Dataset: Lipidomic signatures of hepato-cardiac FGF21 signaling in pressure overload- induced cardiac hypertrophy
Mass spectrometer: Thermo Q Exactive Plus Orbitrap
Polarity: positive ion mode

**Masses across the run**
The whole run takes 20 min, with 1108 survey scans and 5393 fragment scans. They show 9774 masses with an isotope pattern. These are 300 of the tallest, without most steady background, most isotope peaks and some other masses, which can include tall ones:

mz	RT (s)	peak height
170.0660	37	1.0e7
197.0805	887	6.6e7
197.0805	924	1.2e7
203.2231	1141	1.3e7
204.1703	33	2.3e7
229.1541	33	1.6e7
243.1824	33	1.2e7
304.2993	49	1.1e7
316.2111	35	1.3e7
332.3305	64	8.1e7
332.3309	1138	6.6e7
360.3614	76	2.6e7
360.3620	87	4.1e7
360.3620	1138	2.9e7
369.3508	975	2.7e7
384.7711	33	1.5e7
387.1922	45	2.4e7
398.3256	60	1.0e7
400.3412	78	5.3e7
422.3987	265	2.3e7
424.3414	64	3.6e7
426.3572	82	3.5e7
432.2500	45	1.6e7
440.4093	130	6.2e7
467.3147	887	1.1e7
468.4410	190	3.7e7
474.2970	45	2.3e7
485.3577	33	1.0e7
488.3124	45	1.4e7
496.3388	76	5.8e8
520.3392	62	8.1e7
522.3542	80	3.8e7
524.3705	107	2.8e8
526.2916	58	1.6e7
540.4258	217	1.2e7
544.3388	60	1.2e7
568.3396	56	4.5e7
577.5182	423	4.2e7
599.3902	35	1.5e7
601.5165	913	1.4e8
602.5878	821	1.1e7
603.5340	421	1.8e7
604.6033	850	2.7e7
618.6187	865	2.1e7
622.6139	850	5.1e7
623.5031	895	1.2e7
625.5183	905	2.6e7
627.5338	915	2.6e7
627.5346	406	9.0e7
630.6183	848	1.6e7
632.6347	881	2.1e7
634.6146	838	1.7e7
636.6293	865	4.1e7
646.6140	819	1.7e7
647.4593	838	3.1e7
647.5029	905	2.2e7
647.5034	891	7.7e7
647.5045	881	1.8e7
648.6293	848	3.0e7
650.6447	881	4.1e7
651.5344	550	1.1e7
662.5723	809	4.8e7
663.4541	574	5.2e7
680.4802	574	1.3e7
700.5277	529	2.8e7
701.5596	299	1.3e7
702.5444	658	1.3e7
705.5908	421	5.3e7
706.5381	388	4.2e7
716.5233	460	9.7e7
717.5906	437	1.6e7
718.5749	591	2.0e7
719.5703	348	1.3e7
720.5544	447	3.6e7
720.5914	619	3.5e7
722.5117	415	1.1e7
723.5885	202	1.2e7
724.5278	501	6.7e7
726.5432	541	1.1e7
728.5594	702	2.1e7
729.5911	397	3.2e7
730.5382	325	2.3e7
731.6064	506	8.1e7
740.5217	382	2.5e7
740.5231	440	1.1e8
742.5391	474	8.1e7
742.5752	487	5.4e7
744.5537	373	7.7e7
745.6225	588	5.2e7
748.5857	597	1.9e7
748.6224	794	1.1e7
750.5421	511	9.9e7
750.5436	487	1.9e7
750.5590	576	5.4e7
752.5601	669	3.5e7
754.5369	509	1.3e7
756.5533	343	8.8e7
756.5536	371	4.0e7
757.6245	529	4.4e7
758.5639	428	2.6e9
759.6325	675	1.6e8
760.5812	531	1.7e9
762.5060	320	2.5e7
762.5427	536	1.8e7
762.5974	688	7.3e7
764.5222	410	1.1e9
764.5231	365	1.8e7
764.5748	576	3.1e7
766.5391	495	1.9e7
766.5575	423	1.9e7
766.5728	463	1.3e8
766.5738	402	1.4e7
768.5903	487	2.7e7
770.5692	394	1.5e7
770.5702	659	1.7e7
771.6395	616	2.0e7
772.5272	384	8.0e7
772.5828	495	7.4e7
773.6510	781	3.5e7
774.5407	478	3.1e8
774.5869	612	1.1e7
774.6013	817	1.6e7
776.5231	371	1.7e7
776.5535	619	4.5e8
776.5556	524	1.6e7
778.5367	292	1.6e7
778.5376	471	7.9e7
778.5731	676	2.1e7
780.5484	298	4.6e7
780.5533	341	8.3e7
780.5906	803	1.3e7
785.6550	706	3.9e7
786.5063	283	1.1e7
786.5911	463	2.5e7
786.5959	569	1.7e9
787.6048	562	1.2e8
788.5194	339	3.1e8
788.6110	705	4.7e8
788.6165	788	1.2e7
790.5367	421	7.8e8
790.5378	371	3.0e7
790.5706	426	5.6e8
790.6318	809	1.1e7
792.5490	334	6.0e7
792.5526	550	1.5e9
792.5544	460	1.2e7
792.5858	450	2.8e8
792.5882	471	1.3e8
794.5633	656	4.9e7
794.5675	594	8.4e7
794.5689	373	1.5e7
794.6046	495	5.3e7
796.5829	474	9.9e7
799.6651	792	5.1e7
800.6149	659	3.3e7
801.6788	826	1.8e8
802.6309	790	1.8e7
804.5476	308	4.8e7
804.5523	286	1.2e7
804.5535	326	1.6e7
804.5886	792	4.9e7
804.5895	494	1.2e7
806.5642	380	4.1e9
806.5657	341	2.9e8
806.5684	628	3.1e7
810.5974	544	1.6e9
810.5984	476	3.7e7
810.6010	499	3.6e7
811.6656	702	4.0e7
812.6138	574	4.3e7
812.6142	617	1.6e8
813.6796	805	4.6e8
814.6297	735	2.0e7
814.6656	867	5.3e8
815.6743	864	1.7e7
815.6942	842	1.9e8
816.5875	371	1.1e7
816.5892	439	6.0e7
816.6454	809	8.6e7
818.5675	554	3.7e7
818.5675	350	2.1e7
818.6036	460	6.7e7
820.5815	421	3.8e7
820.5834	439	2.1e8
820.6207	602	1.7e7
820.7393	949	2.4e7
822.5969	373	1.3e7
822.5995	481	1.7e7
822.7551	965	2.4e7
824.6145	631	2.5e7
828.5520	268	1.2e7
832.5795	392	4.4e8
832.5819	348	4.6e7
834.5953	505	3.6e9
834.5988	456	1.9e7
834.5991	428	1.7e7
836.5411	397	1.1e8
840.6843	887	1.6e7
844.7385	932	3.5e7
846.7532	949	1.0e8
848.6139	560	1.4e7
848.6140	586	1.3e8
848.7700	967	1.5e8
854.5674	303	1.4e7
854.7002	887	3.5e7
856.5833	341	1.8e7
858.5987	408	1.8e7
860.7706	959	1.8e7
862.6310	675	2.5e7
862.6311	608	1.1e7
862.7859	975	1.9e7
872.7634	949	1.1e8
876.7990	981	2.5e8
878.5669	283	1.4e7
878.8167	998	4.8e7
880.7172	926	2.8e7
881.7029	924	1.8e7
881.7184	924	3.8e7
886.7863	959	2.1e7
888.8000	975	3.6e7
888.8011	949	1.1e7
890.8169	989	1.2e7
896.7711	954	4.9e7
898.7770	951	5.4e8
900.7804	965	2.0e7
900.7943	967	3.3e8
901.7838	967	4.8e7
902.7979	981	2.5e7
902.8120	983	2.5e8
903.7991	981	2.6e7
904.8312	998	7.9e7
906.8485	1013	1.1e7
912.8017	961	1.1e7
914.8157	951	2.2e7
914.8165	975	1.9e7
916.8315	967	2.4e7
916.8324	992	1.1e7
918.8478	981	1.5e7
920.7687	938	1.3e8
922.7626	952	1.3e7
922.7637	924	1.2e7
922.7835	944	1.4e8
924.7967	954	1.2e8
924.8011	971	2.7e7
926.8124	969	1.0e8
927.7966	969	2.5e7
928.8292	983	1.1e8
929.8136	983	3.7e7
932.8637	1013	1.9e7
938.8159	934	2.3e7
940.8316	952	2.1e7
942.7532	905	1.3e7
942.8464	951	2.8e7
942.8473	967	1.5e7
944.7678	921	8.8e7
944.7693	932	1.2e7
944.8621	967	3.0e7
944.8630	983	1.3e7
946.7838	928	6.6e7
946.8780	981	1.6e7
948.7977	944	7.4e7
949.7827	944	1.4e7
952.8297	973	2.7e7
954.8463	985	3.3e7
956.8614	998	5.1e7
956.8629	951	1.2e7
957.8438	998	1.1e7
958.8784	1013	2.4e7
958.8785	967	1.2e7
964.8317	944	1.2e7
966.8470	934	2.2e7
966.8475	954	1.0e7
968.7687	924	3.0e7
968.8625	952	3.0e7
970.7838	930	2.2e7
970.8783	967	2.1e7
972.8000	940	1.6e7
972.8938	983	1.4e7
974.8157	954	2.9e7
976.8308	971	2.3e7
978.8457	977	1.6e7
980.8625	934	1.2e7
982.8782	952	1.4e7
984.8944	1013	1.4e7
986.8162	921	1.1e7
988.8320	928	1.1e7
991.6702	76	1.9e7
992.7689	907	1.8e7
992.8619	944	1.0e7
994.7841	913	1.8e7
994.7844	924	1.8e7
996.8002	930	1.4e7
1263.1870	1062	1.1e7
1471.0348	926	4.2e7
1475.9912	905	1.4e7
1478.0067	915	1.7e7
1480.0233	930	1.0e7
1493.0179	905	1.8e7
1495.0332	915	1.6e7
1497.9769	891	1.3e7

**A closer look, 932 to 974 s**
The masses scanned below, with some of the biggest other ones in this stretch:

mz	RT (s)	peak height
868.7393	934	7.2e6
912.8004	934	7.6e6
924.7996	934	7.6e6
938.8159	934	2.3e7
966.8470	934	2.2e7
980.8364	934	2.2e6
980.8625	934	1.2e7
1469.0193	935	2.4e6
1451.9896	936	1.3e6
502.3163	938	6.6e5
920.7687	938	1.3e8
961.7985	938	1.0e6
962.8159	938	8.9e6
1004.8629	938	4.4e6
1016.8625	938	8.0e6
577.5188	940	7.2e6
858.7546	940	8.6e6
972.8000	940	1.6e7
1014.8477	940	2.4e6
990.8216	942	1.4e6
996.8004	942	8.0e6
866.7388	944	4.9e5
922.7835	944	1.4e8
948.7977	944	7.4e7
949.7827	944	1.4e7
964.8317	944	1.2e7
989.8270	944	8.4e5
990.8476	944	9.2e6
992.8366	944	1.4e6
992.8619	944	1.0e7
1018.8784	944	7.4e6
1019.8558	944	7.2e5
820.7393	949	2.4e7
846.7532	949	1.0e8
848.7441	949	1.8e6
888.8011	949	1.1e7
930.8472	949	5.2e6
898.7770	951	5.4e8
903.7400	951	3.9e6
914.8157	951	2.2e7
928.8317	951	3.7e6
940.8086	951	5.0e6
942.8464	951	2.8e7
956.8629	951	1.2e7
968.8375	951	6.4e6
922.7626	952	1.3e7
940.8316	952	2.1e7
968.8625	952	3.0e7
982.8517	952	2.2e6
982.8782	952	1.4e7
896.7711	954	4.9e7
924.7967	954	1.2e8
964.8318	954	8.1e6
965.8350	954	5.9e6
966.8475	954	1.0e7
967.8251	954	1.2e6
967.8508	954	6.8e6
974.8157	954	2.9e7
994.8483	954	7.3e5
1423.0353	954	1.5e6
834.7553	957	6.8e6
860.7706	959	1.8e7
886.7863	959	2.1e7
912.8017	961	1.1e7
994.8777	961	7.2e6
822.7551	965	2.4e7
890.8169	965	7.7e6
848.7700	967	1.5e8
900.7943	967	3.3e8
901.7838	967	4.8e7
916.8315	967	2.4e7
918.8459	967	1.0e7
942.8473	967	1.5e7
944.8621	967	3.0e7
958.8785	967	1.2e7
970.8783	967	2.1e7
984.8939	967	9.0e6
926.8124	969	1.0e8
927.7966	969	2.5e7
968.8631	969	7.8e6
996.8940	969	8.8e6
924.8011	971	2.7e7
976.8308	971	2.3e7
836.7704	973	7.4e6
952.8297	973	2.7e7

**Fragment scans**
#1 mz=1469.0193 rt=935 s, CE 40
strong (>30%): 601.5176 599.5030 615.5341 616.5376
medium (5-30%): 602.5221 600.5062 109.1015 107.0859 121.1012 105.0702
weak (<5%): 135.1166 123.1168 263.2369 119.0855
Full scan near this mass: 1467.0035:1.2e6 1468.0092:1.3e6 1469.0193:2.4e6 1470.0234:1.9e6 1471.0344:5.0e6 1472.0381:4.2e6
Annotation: Tentative composition C81H148NO17P2+. Another ion of the same compound would help confirm this. Much of the strong signal is not assigned to this ion.

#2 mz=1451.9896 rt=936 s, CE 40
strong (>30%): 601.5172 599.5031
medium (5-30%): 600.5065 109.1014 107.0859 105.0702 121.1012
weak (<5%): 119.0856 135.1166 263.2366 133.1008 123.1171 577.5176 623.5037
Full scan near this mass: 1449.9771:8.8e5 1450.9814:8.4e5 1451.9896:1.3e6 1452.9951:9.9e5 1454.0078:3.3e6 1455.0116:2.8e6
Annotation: Ion formula C81H145O17P2+; adduct and structure open. Much of the strong signal is not assigned to this ion.

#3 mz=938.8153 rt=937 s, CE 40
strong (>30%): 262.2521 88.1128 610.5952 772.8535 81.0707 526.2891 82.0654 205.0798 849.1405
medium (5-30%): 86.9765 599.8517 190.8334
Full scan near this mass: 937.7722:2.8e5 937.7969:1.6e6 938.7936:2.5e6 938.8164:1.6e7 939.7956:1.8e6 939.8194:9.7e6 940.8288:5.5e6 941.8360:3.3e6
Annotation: Tentative composition C60H108NO6+.
Peak assignments: 610.5952 C42H76NO+; 262.2521 C18H32N+; 81.0707 C6H9+

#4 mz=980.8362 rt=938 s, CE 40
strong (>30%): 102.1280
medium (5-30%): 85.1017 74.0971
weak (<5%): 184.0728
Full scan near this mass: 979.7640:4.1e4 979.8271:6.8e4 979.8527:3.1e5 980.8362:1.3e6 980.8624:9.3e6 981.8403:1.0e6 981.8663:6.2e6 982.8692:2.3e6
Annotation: Small ions: 102.1280 C6H16N+, 85.1017 C6H13+, 74.0971 C4H12N+. No confident formula. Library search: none. The spectrum may be mixed.

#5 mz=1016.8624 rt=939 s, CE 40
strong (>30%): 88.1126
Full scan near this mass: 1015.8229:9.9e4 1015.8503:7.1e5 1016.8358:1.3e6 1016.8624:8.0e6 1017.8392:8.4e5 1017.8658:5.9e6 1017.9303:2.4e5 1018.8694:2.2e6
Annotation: Tentative composition C66H114NO6+. A better scan would help confirm this.

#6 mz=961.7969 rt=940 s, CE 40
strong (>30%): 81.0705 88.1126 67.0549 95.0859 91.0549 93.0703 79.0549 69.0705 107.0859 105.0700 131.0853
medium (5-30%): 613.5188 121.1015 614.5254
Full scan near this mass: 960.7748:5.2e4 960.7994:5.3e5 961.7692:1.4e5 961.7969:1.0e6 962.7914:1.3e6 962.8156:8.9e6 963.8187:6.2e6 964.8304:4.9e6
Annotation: Tentative composition C62H106NO6+. The selected precursor is its M+1 isotope peak.

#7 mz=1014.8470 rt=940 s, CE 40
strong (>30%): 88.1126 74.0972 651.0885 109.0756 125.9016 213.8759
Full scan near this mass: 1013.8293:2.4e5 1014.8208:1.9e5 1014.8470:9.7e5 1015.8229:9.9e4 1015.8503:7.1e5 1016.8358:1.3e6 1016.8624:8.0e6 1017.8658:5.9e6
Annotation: Tentative composition C66H112NO6+.

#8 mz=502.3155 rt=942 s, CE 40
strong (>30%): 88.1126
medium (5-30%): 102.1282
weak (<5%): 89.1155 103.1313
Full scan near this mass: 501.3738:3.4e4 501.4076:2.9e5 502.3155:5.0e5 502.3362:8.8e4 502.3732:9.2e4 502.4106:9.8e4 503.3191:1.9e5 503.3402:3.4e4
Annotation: Tentative composition C29H44NO6+. This spectrum alone may not be enough to confirm it.

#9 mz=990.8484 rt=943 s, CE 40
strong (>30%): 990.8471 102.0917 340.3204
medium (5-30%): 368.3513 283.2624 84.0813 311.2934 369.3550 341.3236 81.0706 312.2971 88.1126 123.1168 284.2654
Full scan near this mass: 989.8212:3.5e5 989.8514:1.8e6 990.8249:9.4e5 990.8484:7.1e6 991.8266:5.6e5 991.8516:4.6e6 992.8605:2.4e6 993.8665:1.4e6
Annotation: Tentative composition C64H112NO6+. A better scan would help confirm this.
Peak assignments: 990.8471 C64H112NO6+ (precursor); 369.3550 C27H45+; 368.3513 C23H46NO2+; 340.3204 C21H42NO2+; 311.2934 C20H39O2+; 283.2624 C18H35O2+; 123.1168 C9H15+; 81.0706 C6H9+

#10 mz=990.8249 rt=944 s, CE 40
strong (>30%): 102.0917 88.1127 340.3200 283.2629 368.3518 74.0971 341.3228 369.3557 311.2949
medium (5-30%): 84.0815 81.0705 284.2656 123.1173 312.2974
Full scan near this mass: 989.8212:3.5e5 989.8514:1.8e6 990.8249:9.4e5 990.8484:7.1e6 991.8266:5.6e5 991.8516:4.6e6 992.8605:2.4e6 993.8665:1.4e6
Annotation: Tentative composition C64H110NO6+. The selected precursor is its M+2 isotope peak. The spectrum may be mixed.

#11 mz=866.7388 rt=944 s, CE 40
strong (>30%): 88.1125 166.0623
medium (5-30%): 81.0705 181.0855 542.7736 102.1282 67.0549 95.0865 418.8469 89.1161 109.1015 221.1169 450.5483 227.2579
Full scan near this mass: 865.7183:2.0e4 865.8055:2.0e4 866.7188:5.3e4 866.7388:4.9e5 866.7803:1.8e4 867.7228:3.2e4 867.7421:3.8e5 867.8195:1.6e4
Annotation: Small ions: 109.1015 C8H13+, 102.1282 C6H16N+, 95.0865 C7H11+, 88.1125 C5H14N+, 81.0705 C6H9+, 67.0549 C5H7+. No confident formula. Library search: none.

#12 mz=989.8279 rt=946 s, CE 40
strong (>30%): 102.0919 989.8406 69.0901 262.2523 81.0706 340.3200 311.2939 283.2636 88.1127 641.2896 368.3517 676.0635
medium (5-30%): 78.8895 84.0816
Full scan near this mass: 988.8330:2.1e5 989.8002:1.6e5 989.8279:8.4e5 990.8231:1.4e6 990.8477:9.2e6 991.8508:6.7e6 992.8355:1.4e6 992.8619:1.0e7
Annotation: Small ions: 88.1127 C5H14N+, 84.0816 C5H10N+, 81.0706 C6H9+. No confident formula. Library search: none.

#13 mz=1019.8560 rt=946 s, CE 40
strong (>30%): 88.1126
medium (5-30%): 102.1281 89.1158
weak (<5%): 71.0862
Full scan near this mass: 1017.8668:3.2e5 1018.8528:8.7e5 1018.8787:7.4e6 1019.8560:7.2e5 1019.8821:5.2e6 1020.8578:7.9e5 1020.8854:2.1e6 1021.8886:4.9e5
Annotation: Small ions: 102.1281 C6H16N+, 88.1126 C5H14N+. No confident formula. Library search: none. The spectrum may be mixed.

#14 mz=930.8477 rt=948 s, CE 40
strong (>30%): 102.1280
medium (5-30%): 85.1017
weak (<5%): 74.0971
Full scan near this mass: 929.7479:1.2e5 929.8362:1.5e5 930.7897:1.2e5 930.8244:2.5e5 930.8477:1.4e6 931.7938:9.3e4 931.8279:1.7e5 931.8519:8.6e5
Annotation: Tentative composition C59H112NO6+.
Peak assignments: 85.1017 C6H13+

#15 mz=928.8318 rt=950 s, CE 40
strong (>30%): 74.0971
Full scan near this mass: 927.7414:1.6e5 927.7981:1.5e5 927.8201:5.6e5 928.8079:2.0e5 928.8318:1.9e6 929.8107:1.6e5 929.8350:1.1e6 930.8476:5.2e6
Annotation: Tentative composition C59H110NO6+.

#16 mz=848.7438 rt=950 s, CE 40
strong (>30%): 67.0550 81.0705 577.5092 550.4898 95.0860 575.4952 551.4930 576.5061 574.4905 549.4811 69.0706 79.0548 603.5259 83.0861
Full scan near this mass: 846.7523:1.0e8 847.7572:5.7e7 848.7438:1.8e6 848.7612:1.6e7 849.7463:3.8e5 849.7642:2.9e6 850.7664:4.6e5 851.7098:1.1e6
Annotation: Small ions: 95.0860 C7H11+, 83.0861 C6H11+, 81.0705 C6H9+, 79.0548 C6H7+, 69.0706 C5H9+, 67.0550 C5H7+. No confident formula. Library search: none. The spectrum may be mixed.

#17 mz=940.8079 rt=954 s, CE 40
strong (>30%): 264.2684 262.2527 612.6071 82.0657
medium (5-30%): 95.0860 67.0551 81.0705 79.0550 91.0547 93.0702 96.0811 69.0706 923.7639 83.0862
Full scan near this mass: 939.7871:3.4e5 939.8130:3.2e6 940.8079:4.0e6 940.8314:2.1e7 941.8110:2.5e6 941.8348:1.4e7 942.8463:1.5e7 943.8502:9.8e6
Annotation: Small ions: 96.0811 C6H10N+, 95.0860 C7H11+, 93.0702 C7H9+, 91.0547 C7H7+, 83.0862 C6H11+, 82.0657 C5H8N+, 81.0705 C6H9+, 79.0550 C6H7+, 69.0706 C5H9+, 67.0551 C5H7+. No confident formula. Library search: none. The spectrum may be mixed.

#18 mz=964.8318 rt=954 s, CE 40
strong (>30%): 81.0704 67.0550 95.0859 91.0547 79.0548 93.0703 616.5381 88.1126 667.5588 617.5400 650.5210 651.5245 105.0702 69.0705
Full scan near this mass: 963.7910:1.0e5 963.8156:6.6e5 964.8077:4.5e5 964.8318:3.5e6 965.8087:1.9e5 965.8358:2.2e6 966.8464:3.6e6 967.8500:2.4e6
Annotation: Ion formula C62H110NO6+; adduct and structure open.
Peak assignments: 667.5588 C43H73NO4+•; 651.5245 C42H69NO4+•; 617.5400 C39H71NO4+•; 105.0702 C8H9+; 95.0859 C7H11+; 93.0703 C7H9+; 91.0547 C7H7+; 81.0704 C6H9+; 79.0548 C6H7+; 69.0705 C5H9+; 67.0550 C5H7+

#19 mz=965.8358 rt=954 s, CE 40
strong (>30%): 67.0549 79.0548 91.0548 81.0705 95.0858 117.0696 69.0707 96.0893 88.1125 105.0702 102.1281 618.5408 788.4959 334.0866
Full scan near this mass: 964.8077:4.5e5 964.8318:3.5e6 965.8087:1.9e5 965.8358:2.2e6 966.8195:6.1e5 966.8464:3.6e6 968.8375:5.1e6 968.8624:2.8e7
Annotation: Tentative composition C62H110NO6+. The selected precursor is its M+1 isotope peak.

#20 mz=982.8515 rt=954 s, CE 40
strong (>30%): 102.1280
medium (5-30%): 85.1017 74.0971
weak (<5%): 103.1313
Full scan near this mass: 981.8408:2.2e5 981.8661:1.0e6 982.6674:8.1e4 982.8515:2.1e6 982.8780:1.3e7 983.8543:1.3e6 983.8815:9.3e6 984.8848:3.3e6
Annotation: Small ions: 102.1280 C6H16N+, 85.1017 C6H13+, 74.0971 C4H12N+. No confident formula. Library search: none. The spectrum may be mixed.

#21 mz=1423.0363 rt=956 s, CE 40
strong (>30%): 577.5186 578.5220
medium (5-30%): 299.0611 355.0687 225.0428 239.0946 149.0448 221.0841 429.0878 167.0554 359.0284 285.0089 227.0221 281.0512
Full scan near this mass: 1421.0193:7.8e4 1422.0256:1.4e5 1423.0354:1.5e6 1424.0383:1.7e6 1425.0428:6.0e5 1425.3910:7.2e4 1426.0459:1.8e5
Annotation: Ion formula C77H150NO17P2+; adduct and structure open. Much of the strong signal is not assigned to this ion.

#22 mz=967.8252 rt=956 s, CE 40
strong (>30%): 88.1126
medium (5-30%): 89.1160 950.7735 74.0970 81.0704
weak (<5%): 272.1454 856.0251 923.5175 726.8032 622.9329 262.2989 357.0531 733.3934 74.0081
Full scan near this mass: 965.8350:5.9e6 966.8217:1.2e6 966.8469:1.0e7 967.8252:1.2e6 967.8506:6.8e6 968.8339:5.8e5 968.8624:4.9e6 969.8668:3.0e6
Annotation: Small ions: 88.1126 C5H14N+, 81.0704 C6H9+, 74.0970 C4H12N+. No confident formula. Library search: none. The spectrum may be mixed.

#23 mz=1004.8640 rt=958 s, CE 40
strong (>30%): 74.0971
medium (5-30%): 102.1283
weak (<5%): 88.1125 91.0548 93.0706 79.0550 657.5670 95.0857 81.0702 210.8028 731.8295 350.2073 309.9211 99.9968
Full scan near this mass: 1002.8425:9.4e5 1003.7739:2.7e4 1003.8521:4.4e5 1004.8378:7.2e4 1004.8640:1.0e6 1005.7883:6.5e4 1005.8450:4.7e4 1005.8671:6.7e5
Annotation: Tentative composition C65H114NO6+. Class: Glycerolipids.

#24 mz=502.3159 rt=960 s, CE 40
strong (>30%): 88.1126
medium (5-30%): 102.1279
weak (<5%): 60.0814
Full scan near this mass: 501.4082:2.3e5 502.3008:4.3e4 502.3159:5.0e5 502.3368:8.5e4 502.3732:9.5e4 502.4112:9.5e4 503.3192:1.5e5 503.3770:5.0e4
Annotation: Small ions: 102.1279 C6H16N+, 88.1126 C5H14N+. Tentative formulas, best first: C29H44NO6+, score 0.68. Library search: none.

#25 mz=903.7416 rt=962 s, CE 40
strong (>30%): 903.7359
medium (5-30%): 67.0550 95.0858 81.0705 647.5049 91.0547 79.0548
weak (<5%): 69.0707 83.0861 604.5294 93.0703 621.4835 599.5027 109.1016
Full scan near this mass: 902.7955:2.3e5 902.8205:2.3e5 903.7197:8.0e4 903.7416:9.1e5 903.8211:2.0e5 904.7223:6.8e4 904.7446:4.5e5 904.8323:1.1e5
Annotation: Small ions: 109.1016 C8H13+, 95.0858 C7H11+, 93.0703 C7H9+, 91.0547 C7H7+, 83.0861 C6H11+, 81.0705 C6H9+, 79.0548 C6H7+, 69.0707 C5H9+, 67.0550 C5H7+. No confident formula. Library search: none.

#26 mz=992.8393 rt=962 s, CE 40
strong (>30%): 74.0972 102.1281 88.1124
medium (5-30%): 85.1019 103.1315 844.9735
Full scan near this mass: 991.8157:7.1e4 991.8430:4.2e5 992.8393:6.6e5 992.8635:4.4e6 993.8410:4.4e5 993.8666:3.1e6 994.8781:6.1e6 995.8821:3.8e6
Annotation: Small ions: 102.1281 C6H16N+, 88.1124 C5H14N+, 85.1019 C6H13+, 74.0972 C4H12N+. No confident formula. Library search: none. The spectrum may be mixed.

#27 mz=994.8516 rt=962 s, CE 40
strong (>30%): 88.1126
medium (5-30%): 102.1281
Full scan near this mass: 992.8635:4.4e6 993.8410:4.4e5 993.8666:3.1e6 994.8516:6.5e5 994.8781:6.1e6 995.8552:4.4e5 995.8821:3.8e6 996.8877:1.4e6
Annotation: Small ions: 102.1281 C6H16N+, 88.1126 C5H14N+. No confident formula. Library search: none. The spectrum may be mixed.

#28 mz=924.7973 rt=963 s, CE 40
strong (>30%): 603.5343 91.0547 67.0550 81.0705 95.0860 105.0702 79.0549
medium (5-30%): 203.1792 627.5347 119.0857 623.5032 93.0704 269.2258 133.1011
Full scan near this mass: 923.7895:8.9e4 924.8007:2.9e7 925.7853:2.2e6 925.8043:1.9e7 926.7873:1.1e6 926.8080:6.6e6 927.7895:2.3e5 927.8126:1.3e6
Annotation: triacylglycerol; TG 56:6; C59H102O6; [M+NH4]+.
Peak assignments: 627.5347 C41H71O4+; 623.5032 C41H67O4+; 603.5343 C39H71O4+; 269.2258 C20H29+; 203.1792 C15H23+; 133.1011 C10H13+; 119.0857 C9H11+; 105.0702 C8H9+; 95.0860 C7H11+; 93.0704 C7H9+; 91.0547 C7H7+; 81.0705 C6H9+; 79.0549 C6H7+; 67.0550 C5H7+

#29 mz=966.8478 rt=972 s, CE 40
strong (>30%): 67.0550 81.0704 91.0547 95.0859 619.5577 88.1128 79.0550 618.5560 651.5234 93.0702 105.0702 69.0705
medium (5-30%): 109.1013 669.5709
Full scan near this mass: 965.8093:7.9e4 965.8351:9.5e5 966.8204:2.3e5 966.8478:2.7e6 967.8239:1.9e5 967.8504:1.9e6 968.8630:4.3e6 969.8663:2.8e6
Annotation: Ion formula C62H112NO6+; adduct and structure open. Class: Glycerolipids.
Peak assignments: 669.5709 C43H75NO4+•; 651.5234 C42H69NO4+•; 619.5577 C39H73NO4+•; 618.5560 C40H74O4+•; 109.1013 C8H13+; 105.0702 C8H9+; 95.0859 C7H11+; 93.0702 C7H9+; 91.0547 C7H7+; 81.0704 C6H9+; 79.0550 C6H7+; 69.0705 C5H9+; 67.0550 C5H7+

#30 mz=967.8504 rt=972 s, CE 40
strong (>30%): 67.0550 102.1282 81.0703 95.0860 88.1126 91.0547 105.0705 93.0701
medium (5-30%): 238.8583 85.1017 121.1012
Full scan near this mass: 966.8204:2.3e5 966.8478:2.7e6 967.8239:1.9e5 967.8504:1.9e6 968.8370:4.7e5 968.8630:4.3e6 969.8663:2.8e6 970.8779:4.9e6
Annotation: Tentative composition C62H112NO6+. Class: Glycerolipids. The selected precursor is its M+1 isotope peak.

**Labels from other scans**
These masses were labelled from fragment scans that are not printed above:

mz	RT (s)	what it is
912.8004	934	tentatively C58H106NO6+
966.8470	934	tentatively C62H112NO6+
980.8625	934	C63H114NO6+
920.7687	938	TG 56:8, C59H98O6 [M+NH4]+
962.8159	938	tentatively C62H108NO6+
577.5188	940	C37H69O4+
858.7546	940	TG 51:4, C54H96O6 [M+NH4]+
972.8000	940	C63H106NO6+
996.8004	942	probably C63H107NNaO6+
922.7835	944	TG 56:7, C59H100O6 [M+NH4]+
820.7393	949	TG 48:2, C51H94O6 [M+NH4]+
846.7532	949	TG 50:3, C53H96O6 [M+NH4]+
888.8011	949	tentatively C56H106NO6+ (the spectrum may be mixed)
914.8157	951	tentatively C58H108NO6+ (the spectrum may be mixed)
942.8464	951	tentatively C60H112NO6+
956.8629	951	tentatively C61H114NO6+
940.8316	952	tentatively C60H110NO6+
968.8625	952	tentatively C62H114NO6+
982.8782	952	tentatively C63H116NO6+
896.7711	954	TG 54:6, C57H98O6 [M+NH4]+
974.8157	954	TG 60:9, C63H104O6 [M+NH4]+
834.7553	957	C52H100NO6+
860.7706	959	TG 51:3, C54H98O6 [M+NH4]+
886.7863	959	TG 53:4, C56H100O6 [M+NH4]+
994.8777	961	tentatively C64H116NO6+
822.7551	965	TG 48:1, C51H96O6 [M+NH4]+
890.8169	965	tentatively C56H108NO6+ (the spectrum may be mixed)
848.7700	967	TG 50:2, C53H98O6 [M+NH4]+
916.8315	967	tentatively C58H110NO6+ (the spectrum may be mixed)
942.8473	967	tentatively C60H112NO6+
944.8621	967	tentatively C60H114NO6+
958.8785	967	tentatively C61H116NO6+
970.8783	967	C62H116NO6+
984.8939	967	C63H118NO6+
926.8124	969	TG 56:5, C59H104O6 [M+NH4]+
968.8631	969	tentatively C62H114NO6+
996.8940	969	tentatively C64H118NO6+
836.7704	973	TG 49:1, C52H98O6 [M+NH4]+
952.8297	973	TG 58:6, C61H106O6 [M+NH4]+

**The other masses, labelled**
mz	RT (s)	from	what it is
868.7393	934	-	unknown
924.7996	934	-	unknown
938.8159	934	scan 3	tentatively C60H108NO6+
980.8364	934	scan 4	unknown
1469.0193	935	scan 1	tentatively C81H148NO17P2+ (the spectrum may be mixed)
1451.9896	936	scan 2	probably C81H145O17P2+ (the spectrum may be mixed)
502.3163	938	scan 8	tentatively C29H44NO6+
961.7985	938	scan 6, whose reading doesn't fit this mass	unknown
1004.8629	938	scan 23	tentatively C65H114NO6+
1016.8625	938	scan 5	tentatively C66H114NO6+
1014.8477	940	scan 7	tentatively C66H112NO6+
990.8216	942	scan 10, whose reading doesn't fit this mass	unknown
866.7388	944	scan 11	unknown
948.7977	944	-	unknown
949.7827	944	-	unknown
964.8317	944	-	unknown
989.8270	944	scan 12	unknown
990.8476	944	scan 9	tentatively C64H112NO6+
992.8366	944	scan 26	unknown
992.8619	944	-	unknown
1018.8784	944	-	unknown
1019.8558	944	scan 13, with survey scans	probably an isotope peak of 1018.8525
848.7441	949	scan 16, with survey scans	probably an isotope peak of 846.7532
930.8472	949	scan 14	tentatively C59H112NO6+
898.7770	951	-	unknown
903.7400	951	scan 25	unknown
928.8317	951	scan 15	tentatively C59H110NO6+
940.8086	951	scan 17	unknown
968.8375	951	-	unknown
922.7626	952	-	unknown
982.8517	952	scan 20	unknown
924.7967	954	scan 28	TG 56:6, C59H102O6 [M+NH4]+
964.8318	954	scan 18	C62H110NO6+
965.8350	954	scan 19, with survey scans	probably an isotope peak of 964.8318
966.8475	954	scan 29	C62H112NO6+
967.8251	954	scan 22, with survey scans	probably an isotope peak of 966.8228
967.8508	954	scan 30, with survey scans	probably an isotope peak of 966.8475
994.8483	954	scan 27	unknown
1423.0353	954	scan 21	probably C77H150NO17P2+ (the spectrum may be mixed)
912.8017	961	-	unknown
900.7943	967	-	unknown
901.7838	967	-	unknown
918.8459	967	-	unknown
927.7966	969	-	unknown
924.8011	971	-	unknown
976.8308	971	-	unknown